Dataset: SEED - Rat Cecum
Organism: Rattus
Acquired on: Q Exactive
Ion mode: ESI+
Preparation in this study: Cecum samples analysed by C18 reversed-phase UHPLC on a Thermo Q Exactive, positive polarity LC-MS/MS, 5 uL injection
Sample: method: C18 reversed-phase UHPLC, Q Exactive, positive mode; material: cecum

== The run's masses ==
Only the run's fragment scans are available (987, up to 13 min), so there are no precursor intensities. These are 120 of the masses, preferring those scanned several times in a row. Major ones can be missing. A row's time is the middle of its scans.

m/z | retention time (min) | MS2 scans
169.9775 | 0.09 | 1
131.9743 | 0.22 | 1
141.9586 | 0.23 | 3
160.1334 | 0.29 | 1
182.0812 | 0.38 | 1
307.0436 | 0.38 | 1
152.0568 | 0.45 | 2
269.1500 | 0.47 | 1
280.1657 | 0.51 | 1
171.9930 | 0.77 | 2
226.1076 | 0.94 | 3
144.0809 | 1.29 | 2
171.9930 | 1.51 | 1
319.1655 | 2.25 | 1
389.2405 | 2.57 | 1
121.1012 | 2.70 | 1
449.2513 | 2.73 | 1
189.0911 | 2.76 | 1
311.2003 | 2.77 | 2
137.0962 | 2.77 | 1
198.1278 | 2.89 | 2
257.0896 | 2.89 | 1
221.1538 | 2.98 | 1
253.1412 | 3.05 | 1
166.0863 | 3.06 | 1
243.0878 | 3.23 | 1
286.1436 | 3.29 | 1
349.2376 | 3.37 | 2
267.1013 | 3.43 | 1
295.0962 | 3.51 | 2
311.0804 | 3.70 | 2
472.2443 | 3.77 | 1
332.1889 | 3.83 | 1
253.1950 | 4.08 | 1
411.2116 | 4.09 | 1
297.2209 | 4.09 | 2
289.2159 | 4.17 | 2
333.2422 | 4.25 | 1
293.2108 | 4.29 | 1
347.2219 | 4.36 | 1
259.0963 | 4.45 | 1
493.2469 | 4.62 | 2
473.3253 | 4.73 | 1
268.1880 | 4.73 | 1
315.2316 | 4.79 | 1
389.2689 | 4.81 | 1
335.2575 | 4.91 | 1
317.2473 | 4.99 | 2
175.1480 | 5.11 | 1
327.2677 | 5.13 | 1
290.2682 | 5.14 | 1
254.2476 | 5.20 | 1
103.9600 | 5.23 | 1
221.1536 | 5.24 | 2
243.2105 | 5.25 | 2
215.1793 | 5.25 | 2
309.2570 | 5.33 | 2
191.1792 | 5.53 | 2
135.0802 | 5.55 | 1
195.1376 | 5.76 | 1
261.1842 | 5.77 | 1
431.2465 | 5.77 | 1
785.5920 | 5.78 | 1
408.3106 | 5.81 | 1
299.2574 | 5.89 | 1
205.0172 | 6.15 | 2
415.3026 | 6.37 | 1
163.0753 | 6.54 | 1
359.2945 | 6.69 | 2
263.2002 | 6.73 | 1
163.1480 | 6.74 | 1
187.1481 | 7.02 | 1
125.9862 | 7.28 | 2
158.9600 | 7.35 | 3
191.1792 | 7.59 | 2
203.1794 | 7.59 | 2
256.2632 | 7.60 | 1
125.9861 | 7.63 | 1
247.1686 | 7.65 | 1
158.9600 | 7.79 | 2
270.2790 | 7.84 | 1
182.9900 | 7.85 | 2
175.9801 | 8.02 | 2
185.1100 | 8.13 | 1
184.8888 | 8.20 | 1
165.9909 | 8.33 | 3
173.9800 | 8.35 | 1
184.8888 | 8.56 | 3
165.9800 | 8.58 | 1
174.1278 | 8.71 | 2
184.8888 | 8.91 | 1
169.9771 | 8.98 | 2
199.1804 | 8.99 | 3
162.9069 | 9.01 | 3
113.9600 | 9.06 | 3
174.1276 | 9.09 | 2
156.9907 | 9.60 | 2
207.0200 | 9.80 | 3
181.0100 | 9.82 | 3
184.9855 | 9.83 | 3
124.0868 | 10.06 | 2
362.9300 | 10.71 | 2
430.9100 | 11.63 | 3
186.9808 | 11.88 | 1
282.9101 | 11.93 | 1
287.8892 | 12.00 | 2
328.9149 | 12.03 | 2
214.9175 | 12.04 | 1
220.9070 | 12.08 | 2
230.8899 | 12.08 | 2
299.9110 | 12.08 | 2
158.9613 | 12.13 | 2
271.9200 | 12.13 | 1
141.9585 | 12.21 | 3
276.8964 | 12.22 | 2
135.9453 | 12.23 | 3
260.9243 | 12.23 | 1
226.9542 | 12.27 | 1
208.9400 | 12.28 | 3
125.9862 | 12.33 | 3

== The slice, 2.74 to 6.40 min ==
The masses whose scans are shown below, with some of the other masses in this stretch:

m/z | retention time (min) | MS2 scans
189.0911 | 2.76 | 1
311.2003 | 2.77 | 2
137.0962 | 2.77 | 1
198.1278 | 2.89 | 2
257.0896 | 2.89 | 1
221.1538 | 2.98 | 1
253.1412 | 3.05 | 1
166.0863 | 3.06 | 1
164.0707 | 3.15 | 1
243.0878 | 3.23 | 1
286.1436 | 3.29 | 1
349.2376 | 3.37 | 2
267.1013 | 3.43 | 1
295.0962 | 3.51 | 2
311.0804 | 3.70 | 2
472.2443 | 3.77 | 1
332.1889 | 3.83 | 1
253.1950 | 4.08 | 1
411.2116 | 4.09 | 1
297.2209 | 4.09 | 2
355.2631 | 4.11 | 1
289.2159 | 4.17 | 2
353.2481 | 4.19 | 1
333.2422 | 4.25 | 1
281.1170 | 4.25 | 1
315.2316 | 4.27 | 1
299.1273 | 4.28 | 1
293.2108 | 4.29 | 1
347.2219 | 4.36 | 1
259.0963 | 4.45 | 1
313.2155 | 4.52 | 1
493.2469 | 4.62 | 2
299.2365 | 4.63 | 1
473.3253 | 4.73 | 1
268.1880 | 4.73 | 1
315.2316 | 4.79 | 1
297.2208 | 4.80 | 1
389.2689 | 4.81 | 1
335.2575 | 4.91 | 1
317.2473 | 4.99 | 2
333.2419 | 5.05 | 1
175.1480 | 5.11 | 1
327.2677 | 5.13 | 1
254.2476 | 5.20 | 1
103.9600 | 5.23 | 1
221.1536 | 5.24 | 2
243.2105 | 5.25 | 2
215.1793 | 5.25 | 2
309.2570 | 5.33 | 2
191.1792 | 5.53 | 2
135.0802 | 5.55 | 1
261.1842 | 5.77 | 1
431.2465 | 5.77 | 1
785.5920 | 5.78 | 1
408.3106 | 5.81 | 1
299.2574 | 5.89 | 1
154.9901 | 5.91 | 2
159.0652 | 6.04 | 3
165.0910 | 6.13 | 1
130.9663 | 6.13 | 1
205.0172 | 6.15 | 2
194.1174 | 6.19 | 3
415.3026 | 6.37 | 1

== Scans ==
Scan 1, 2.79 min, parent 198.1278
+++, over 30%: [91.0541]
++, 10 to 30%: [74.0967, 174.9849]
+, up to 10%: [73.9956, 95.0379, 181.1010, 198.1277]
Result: The ion is C14H16N+. Confidence 1.00. Likely class: Benzene and substituted derivatives.
Assigned peaks: 198.1277: C14H16N+ (precursor); 181.1010: C14H13+ loss of NH3; 91.0541: C7H7+ loss of C7H9N

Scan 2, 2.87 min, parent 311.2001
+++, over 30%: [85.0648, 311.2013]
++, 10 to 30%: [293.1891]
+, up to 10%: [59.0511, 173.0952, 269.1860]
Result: The ion is C21H27O2+. Confidence 0.99.
Ranked candidates: CC(=O)C1CCC2=C3C=CC4=CC(=O)CCC4(C)C3CCC21C as [M+H]+ (25%); COc1ccc2c(c1)CCC1C2=CCC2(C)C(C(C)=O)CCC12 as [M+H]+ (5%); CC(=O)C1CCC2C3C=CC4=CC(=O)CCC4(C)C3C(O)CC12C as [M+H-H2O]+ (4%); none of these (66%)
Assigned peaks: 311.2013: C21H27O2+ (precursor); 293.1891: C21H25O+ loss of H2O; 173.0952: C12H13O+ loss of C9H14O; 85.0648: C5H9O+

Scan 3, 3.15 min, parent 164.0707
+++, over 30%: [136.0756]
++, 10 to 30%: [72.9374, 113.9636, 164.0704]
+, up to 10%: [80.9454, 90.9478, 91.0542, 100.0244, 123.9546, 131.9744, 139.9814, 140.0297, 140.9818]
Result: The ion is C9H10NO2+. Confidence 0.98.
Ranked candidates for C9H11NO3 [M+H-H2O]+: Tyrosine, NC(Cc1ccc(O)cc1)C(=O)O (15%); 2-(2-imino-6-oxocyclohexylidene)propanoic acid, CC(C(=O)O)=C1C(=N)CCCC1=O (5%); CC(=O)c1c(CO)cnc(C)c1O (4%); 3-Hydroxyphenylalanine, NC(Cc1cccc(O)c1)C(=O)O (3%); none of these (73%)
Assigned peaks: 164.0704: C9H10NO2+ (precursor); 136.0756: C8H10NO+ loss of CO

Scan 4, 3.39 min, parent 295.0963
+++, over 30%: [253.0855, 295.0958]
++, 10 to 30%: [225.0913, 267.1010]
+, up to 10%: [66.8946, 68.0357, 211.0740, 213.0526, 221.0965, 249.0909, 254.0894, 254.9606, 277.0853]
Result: The ion is C18H15O4+. Confidence 1.00.
Assigned peaks: 295.0958: C18H15O4+ (precursor); 277.0853: C18H13O3+ loss of H2O; 267.1010: C17H15O3+ loss of CO; 253.0855: C16H13O3+ loss of C2H2O; 249.0909: C17H13O2+ loss of CH2O2; 225.0913: C15H13O2+ loss of C3H2O2; 221.0965: C16H13O+ loss of C2H2O3

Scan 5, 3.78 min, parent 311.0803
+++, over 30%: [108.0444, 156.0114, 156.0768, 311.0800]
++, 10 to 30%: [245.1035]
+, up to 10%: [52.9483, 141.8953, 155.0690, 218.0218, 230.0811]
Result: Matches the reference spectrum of Sulfadimethoxine. Formula C12H14N4O4S, ion [M+H]+, structure c1(OC)nc(NS(=O)(=O)c2ccc(N)cc2)cc(OC)n1. Belongs to Benzenoids / Benzene and substituted derivatives.
Assigned peaks: 311.0800: C12H15N4O4S+ (precursor); 245.1035: C12H13N4O2+ loss of H2O2S; 156.0768: C6H10N3O2+ (*Nc1cc(OC)nc(OC)n1); 156.0114: C6H6NO2S+ (*S(=O)(=O)c1ccc(N)cc1); 108.0444: C6H6NO+

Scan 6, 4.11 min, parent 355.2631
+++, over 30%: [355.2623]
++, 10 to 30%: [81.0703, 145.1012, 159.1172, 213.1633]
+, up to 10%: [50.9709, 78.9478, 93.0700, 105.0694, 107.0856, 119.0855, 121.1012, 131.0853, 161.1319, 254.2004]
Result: The ion is C24H35O2+. Confidence 1.00. Likely class: Steroids and steroid derivatives.
Assigned peaks: 355.2623: C24H35O2+ (precursor); 213.1633: C16H21+ loss of C8H14O2; 161.1319: C12H17+ loss of C12H18O2; 159.1172: C12H15+ loss of C12H20O2; 145.1012: C11H13+; 131.0853: C10H11+; 121.1012: C9H13+; 119.0855: C9H11+; 107.0856: C8H11+; 105.0694: C8H9+; 93.0700: C7H9+; 81.0703: C6H9+

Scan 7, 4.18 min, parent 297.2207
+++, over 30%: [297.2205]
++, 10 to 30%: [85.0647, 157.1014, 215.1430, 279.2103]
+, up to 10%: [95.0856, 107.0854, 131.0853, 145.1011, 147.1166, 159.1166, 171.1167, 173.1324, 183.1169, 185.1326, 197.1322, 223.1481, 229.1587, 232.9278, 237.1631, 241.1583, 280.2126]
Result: The ion is C21H29O+. Confidence 0.96.
Assigned peaks: 297.2205: C21H29O+ (precursor); 279.2103: C21H27+ loss of H2O; 241.1583: C17H21O+ loss of C4H8; 237.1631: C18H21+ loss of C3H8O; 229.1587: C16H21O+ loss of C5H8; 223.1481: C17H19+ loss of C4H10O; 215.1430: C15H19O+ loss of C6H10; 197.1322: C15H17+ loss of C6H12O; 185.1326: C14H17+ loss of C7H12O; 183.1169: C14H15+ loss of C7H14O; 173.1324: C13H17+ loss of C8H12O; 171.1167: C13H15+ loss of C8H14O; 159.1166: C12H15+ loss of C9H14O; 157.1014: C12H13+ loss of C9H16O; 147.1166: C11H15+ loss of C10H14O; 145.1011: C11H13+ loss of C10H16O; 131.0853: C10H11+ loss of C11H18O; 107.0854: C8H11+ loss of C13H18O; 95.0856: C7H11+; 85.0647: C5H9O+

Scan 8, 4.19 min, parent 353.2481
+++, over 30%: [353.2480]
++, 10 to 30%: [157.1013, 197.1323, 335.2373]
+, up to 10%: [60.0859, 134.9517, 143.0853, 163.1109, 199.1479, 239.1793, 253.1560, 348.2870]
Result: Tentative composition C24H33O2+. Confidence 0.54.
Assigned peaks: 353.2480: C24H33O2+ (precursor); 335.2373: C24H31O+ loss of H2O; 239.1793: C18H23+ loss of C6H10O2; 199.1479: C15H19+ loss of C9H14O2; 197.1323: C15H17+ loss of C9H16O2; 163.1109: C11H15O+ loss of C13H18O; 157.1013: C12H13+ loss of C12H20O2; 143.0853: C11H11+

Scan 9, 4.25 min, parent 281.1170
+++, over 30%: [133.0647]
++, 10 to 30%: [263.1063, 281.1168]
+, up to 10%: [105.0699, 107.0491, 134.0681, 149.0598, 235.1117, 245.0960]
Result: The ion is C18H17O3+. Confidence 0.98. Likely class: Furanoid lignans.
Assigned peaks: 281.1168: C18H17O3+ (precursor); 263.1063: C18H15O2+ loss of H2O; 245.0960: C18H13O+ loss of 2 H2O; 149.0598: C9H9O2+ loss of C9H8O; 133.0647: C9H9O+ loss of C9H8O2; 107.0491: C7H7O+ loss of C11H10O2; 105.0699: C8H9+ loss of C10H8O3

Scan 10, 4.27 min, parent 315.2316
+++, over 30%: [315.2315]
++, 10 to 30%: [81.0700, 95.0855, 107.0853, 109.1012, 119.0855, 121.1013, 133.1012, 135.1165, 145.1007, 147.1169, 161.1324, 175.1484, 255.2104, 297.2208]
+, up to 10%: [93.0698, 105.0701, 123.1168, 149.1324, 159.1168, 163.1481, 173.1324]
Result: The ion is C21H31O2+. Confidence 1.00.
Assigned peaks: 315.2315: C21H31O2+ (precursor); 297.2208: C21H29O+ loss of H2O; 255.2104: C19H27+ loss of C2H4O2; 175.1484: C13H19+ loss of C8H12O2; 173.1324: C13H17+ loss of C8H14O2; 163.1481: C12H19+ loss of C9H12O2; 161.1324: C12H17+ loss of C9H14O2; 159.1168: C12H15+ loss of C9H16O2; 149.1324: C11H17+ loss of C10H14O2; 147.1169: C11H15+ loss of C10H16O2; 145.1007: C11H13+ loss of C10H18O2; 135.1165: C10H15+ loss of C11H16O2; 133.1012: C10H13+ loss of C11H18O2; 123.1168: C9H15+ loss of C12H16O2; 121.1013: C9H13+ loss of C12H18O2; 119.0855: C9H11+ loss of C12H20O2; 109.1012: C8H13+; 107.0853: C8H11+; 105.0701: C8H9+; 95.0855: C7H11+; 93.0698: C7H9+; 81.0700: C6H9+

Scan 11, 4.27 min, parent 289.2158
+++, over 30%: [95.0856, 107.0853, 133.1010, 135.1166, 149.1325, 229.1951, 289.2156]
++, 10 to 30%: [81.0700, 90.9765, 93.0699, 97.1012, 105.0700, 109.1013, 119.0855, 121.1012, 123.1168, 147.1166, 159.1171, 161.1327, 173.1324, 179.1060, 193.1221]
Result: The ion is C19H29O2+. Confidence 1.00.
Ranked candidates: Oxandrolone, CC12COC(=O)CC1CCC1C2CCC2(C)C1CCC2(C)O as [M+H-H2O]+ (14%); CC1(C)CCC2=C1CCC1C2CCC2CC(=O)OCC21C as [M+H]+ (9%); none of these (77%)
Assigned peaks: 289.2156: C19H29O2+ (precursor); 229.1951: C17H25+ loss of C2H4O2; 193.1221: C12H17O2+ loss of C7H12; 179.1060: C11H15O2+ loss of C8H14; 173.1324: C13H17+ loss of C6H12O2; 161.1327: C12H17+ loss of C7H12O2; 159.1171: C12H15+ loss of C7H14O2; 149.1325: C11H17+ loss of C8H12O2; 147.1166: C11H15+ loss of C8H14O2; 135.1166: C10H15+ loss of C9H14O2; 133.1010: C10H13+ loss of C9H16O2; 123.1168: C9H15+ loss of C10H14O2; 121.1012: C9H13+ loss of C10H16O2; 119.0855: C9H11+ loss of C10H18O2; 109.1013: C8H13+ loss of C11H16O2; 107.0853: C8H11+ loss of C11H18O2; 105.0700: C8H9+ loss of C11H20O2; 97.1012: C7H13+ loss of C12H16O2; 95.0856: C7H11+ loss of C12H18O2; 93.0699: C7H9+ loss of C12H20O2; 81.0700: C6H9+

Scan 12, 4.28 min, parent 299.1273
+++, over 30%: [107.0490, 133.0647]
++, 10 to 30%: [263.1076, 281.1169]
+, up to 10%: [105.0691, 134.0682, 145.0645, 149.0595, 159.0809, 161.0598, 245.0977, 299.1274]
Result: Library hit: Enterolactone; C18H18O4; [M+H]+; O=C1OCC(Cc2cccc(O)c2)C1Cc1cccc(O)c1. (Lignans, neolignans and related compounds > Furanoid lignans).
Assigned peaks: 299.1274: C18H19O4+ (precursor); 281.1169: C18H17O3+ loss of H2O; 161.0598: C10H9O2+ loss of C8H10O2; 159.0809: C11H11O+ loss of C7H8O3; 149.0595: C9H9O2+ loss of C9H10O2; 145.0645: C10H9O+ loss of C8H10O3; 133.0647: C9H9O+ loss of C9H10O3; 107.0490: C7H7O+ (*Cc1cccc(O)c1); 105.0691: C8H9+ loss of C10H10O4

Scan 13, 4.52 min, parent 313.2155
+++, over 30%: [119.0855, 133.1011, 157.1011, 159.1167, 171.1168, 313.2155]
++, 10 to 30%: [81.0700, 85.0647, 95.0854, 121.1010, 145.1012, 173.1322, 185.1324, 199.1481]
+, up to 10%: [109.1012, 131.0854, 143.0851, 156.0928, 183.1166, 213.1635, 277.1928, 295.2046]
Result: Tentative composition C21H29O2+. Confidence 0.81.
Assigned peaks: 313.2155: C21H29O2+ (precursor); 295.2046: C21H27O+ loss of H2O; 213.1635: C16H21+ loss of C5H8O2; 199.1481: C15H19+ loss of C6H10O2; 185.1324: C14H17+ loss of C7H12O2; 183.1166: C14H15+ loss of C7H14O2; 173.1322: C13H17+ loss of C8H12O2; 171.1168: C13H15+ loss of C8H14O2; 159.1167: C12H15+ loss of C9H14O2; 157.1011: C12H13+ loss of C9H16O2; 145.1012: C11H13+ loss of C10H16O2; 143.0851: C11H11+ loss of C10H18O2; 133.1011: C10H13+ loss of C11H16O2; 131.0854: C10H11+ loss of C11H18O2; 121.1010: C9H13+ loss of C12H16O2; 119.0855: C9H11+ loss of C12H18O2; 109.1012: C8H13+; 95.0854: C7H11+; 85.0647: C5H9O+; 81.0700: C6H9+

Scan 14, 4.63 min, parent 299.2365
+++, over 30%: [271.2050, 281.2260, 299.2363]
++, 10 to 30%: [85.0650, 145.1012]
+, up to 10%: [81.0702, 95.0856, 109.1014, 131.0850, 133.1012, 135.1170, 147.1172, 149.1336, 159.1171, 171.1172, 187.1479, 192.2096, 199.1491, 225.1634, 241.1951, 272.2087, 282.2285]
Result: The ion is C21H31O+. Confidence 1.00. Likely class: Steroids and steroid derivatives.
Ranked candidates: 5beta-pregnan-3,20-dione, CC(=O)C1CCC2C3CCC4CC(=O)CCC4(C)C3CCC12C as [M+H-H2O]+ (36%); CC1=CCC2=C3CCC4CC(=O)CCC4(C)C3CCC2(C)C1 as [M+H]+ (4%); C=C=C1CCC2C3CC=C4CC(O)CCC4(C)C3CCC12C as [M+H]+ (4%); none of these (56%)
Assigned peaks: 299.2363: C21H31O+ (precursor); 281.2260: C21H29+ loss of H2O; 271.2050: C19H27O+ loss of C2H4; 241.1951: C18H25+ loss of C3H6O; 225.1634: C17H21+ loss of C4H10O; 187.1479: C14H19+ loss of C7H12O; 171.1172: C13H15+ loss of C8H16O; 159.1171: C12H15+ loss of C9H16O; 147.1172: C11H15+ loss of C10H16O; 145.1012: C11H13+ loss of C10H18O; 135.1170: C10H15+ loss of C11H16O; 133.1012: C10H13+ loss of C11H18O; 131.0850: C10H11+ loss of C11H20O; 109.1014: C8H13+ loss of C13H18O; 95.0856: C7H11+; 85.0650: C5H9O+; 81.0702: C6H9+

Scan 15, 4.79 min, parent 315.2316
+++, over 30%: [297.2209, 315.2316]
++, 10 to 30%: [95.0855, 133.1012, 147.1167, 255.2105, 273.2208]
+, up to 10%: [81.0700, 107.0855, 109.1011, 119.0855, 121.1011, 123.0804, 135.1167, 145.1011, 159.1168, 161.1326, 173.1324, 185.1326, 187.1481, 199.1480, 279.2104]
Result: The ion is C21H31O2+. Confidence 1.00. Likely class: Steroids and steroid derivatives.
Assigned peaks: 315.2316: C21H31O2+ (precursor); 297.2209: C21H29O+ loss of H2O; 279.2104: C21H27+ loss of 2 H2O; 273.2208: C19H29O+ loss of C2H2O; 255.2105: C19H27+ loss of C2H4O2; 199.1480: C15H19+ loss of C6H12O2; 187.1481: C14H19+ loss of C7H12O2; 185.1326: C14H17+ loss of C7H14O2; 173.1324: C13H17+ loss of C8H14O2; 161.1326: C12H17+ loss of C9H14O2; 159.1168: C12H15+ loss of C9H16O2; 147.1167: C11H15+ loss of C10H16O2; 145.1011: C11H13+ loss of C10H18O2; 135.1167: C10H15+ loss of C11H16O2; 133.1012: C10H13+ loss of C11H18O2; 123.0804: C8H11O+ loss of C13H20O; 121.1011: C9H13+ loss of C12H18O2; 119.0855: C9H11+ loss of C12H20O2; 109.1011: C8H13+; 107.0855: C8H11+; 95.0855: C7H11+; 81.0700: C6H9+

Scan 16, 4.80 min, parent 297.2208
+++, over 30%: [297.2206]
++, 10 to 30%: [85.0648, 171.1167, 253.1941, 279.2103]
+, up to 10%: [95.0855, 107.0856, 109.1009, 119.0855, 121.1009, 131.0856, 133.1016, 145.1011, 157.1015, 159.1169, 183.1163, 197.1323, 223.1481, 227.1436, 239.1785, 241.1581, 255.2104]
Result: The ion is C21H29O+. Confidence 0.96. Likely class: Steroids and steroid derivatives.
Assigned peaks: 297.2206: C21H29O+ (precursor); 279.2103: C21H27+ loss of H2O; 255.2104: C19H27+ loss of C2H2O; 253.1941: C19H25+ loss of C2H4O; 241.1581: C17H21O+ loss of C4H8; 239.1785: C18H23+ loss of C3H6O; 227.1436: C16H19O+ loss of C5H10; 223.1481: C17H19+ loss of C4H10O; 197.1323: C15H17+ loss of C6H12O; 183.1163: C14H15+ loss of C7H14O; 171.1167: C13H15+ loss of C8H14O; 159.1169: C12H15+ loss of C9H14O; 157.1015: C12H13+ loss of C9H16O; 145.1011: C11H13+ loss of C10H16O; 133.1016: C10H13+ loss of C11H16O; 131.0856: C10H11+ loss of C11H18O; 121.1009: C9H13+ loss of C12H16O; 119.0855: C9H11+ loss of C12H18O; 109.1009: C8H13+ loss of C13H16O; 107.0856: C8H11+ loss of C13H18O; 95.0855: C7H11+; 85.0648: C5H9O+

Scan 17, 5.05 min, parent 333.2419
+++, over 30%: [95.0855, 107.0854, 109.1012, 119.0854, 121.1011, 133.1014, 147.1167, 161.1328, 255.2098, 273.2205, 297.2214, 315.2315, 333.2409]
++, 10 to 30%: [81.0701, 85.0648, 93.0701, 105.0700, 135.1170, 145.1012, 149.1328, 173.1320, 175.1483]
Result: C21H33O3+; most likely C21H32O3 as [M+H]+. No structure assigned. Confidence 0.87.
Ranked candidates for C21H32O3 [M+H]+: Alfaxalone, CC(=O)C1CCC2C3CCC4CC(O)CCC4(C)C3C(=O)CC12C (24%); CC(=O)C1CCC2C3CCC4CCC(O)CC4(C)C3C(=O)CC12C (6%); CC(=O)C1CCC2C3CCC4CCCC(O)C4(C)C3C(=O)CC12C (5%); CC(=O)C1CCC2C3CCC4CC(O)C(=O)CC4(C)C3CCC12C (5%); CC(=O)C1CCC2(C)C(CCC3C4CCC(=O)OC4(C)CCC32)C1 (in silico) (3%); none of these (57%)
Assigned peaks: 333.2409: C21H33O3+ (precursor); 315.2315: C21H31O2+ loss of H2O; 297.2214: C21H29O+ loss of 2 H2O; 273.2205: C19H29O+ loss of C2H4O2; 255.2098: C19H27+ loss of C2H6O3; 175.1483: C13H19+ loss of C8H14O3; 173.1320: C13H17+ loss of C8H16O3; 161.1328: C12H17+ loss of C9H16O3; 149.1328: C11H17+ loss of C10H16O3; 147.1167: C11H15+ loss of C10H18O3; 145.1012: C11H13+ loss of C10H20O3; 135.1170: C10H15+ loss of C11H18O3; 133.1014: C10H13+; 121.1011: C9H13+; 119.0854: C9H11+; 109.1012: C8H13+; 107.0854: C8H11+; 105.0700: C8H9+; 95.0855: C7H11+; 93.0701: C7H9+; 85.0648: C5H9O+; 81.0701: C6H9+

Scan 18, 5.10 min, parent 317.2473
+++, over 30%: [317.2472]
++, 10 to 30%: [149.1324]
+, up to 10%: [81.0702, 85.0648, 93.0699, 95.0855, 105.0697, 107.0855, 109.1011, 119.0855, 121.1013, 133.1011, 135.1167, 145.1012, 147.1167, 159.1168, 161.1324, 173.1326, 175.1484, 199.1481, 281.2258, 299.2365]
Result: C21H33O2+; most likely C21H32O2 as [M+H]+. No structure assigned. Confidence 0.94. Likely class: Steroids and steroid derivatives.
Assigned peaks: 317.2472: C21H33O2+ (precursor); 299.2365: C21H31O+ loss of H2O; 281.2258: C21H29+ loss of 2 H2O; 199.1481: C15H19+ loss of C6H14O2; 175.1484: C13H19+ loss of C8H14O2; 173.1326: C13H17+ loss of C8H16O2; 161.1324: C12H17+ loss of C9H16O2; 159.1168: C12H15+ loss of C9H18O2; 149.1324: C11H17+ loss of C10H16O2; 147.1167: C11H15+ loss of C10H18O2; 145.1012: C11H13+ loss of C10H20O2; 135.1167: C10H15+ loss of C11H18O2; 133.1011: C10H13+ loss of C11H20O2; 121.1013: C9H13+ loss of C12H20O2; 119.0855: C9H11+ loss of C12H22O2; 109.1011: C8H13+; 107.0855: C8H11+; 105.0697: C8H9+; 95.0855: C7H11+; 93.0699: C7H9+; 85.0648: C5H9O+; 81.0702: C6H9+

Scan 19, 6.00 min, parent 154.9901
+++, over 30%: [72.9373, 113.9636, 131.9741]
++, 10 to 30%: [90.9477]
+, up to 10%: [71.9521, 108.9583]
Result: Reads as inorganic or metal-containing ion. Confidence 0.80.

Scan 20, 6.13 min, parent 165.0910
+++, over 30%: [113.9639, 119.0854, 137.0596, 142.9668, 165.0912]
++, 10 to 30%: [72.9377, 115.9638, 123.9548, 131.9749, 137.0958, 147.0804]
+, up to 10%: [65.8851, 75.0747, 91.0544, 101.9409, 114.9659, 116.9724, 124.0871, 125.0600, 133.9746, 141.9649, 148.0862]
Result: C10H13O2+; most likely C10H12O2 as [M+H]+. No structure assigned. Much of the strong signal is not assigned to this ion.

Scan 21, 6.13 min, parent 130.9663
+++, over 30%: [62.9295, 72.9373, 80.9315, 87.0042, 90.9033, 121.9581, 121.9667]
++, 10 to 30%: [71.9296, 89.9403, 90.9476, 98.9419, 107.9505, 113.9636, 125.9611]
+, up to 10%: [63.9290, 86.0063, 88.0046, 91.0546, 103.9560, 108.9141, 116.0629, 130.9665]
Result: Reads as inorganic or metal-containing ion. Confidence 0.80.

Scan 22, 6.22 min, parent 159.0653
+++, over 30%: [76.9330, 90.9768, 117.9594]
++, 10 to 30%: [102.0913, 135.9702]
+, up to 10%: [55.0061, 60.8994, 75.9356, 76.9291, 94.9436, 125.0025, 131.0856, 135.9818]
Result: Reads as inorganic or metal-containing ion. Confidence 0.80.

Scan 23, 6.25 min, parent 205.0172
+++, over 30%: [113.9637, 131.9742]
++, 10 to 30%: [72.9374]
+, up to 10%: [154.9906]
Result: Reads as inorganic or metal-containing ion. Confidence 0.80.

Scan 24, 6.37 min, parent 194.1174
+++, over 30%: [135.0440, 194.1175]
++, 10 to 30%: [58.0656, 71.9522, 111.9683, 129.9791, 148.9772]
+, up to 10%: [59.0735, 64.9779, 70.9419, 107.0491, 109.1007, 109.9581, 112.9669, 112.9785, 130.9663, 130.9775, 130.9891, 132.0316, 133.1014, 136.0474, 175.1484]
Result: C11H16NO2+; most likely C11H16NO2 as [M]+. No structure assigned.

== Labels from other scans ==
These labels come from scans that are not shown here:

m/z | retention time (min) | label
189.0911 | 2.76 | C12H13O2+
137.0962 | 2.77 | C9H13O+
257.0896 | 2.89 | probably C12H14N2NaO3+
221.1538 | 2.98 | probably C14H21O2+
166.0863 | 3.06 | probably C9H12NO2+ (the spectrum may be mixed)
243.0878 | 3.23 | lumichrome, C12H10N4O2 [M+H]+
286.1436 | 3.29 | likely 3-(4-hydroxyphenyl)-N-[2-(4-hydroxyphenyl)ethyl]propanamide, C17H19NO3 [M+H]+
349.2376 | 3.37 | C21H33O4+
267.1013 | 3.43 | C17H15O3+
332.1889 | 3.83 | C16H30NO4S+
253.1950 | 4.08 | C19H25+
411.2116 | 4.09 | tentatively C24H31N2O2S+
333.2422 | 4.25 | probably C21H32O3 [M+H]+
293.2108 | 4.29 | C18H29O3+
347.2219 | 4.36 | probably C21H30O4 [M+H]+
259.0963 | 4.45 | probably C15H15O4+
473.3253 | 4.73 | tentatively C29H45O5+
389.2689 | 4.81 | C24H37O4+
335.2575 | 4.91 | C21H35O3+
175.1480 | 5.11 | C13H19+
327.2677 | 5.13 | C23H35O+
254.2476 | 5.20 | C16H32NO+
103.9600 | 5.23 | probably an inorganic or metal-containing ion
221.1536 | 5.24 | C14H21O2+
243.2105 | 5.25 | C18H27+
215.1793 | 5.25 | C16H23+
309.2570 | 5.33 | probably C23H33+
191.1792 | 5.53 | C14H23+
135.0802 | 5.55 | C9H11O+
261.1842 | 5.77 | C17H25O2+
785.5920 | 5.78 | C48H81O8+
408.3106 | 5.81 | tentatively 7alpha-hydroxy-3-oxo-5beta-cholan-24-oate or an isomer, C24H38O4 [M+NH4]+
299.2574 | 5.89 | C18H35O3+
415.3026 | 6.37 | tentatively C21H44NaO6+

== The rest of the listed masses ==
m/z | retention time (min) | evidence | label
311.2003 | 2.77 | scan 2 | C21H27O2+
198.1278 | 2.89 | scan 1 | C14H16N+
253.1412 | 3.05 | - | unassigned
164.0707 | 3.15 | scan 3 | C9H10NO2+
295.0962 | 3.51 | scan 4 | C18H15O4+
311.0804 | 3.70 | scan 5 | putatively Sulfadimethoxine, C12H14N4O4S [M+H]+, often an added standard
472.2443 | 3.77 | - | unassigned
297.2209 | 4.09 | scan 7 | C21H29O+
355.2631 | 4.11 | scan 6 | C24H35O2+
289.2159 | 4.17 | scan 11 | C19H29O2+
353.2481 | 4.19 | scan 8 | tentatively C24H33O2+
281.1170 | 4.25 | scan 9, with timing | probably [M+H-H2O]+ of the molecule that gives 299.1273 (putatively Enterolactone)
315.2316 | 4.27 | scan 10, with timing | probably [M+H-H2O]+ of the molecule that gives 333.2422 (C21H32O3)
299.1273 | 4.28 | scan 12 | putatively Enterolactone, C18H18O4 [M+H]+
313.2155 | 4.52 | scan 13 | tentatively C21H29O2+
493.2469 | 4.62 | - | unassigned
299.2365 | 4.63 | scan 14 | C21H31O+
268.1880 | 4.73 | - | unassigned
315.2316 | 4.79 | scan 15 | C21H31O2+
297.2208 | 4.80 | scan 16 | C21H29O+
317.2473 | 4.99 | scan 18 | probably C21H32O2 [M+H]+
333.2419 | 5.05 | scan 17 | probably C21H32O3 [M+H]+
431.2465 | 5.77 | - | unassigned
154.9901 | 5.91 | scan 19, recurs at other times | probably an inorganic or metal-containing ion (perhaps background, or a peak's tail)
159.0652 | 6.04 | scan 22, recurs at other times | probably an inorganic or metal-containing ion (perhaps background, or a peak's tail)
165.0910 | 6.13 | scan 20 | probably C10H12O2 [M+H]+ (the spectrum may be mixed)
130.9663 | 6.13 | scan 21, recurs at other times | probably an inorganic or metal-containing ion (perhaps background, or a peak's tail)
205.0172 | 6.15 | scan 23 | probably an inorganic or metal-containing ion
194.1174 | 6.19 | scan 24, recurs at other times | probably C11H16NO2 [M]+ (perhaps background, or a peak's tail)

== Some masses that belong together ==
- At 4.25 min, 2 masses probably come from one molecule, C21H32O3: 333.2422 [M+H]+ and 315.2316 [M+H-H2O]+.
- At 4.28 min, 2 masses probably come from one molecule, putatively Enterolactone (C18H18O4): 299.1273 [M+H]+ and 281.1170 [M+H-H2O]+.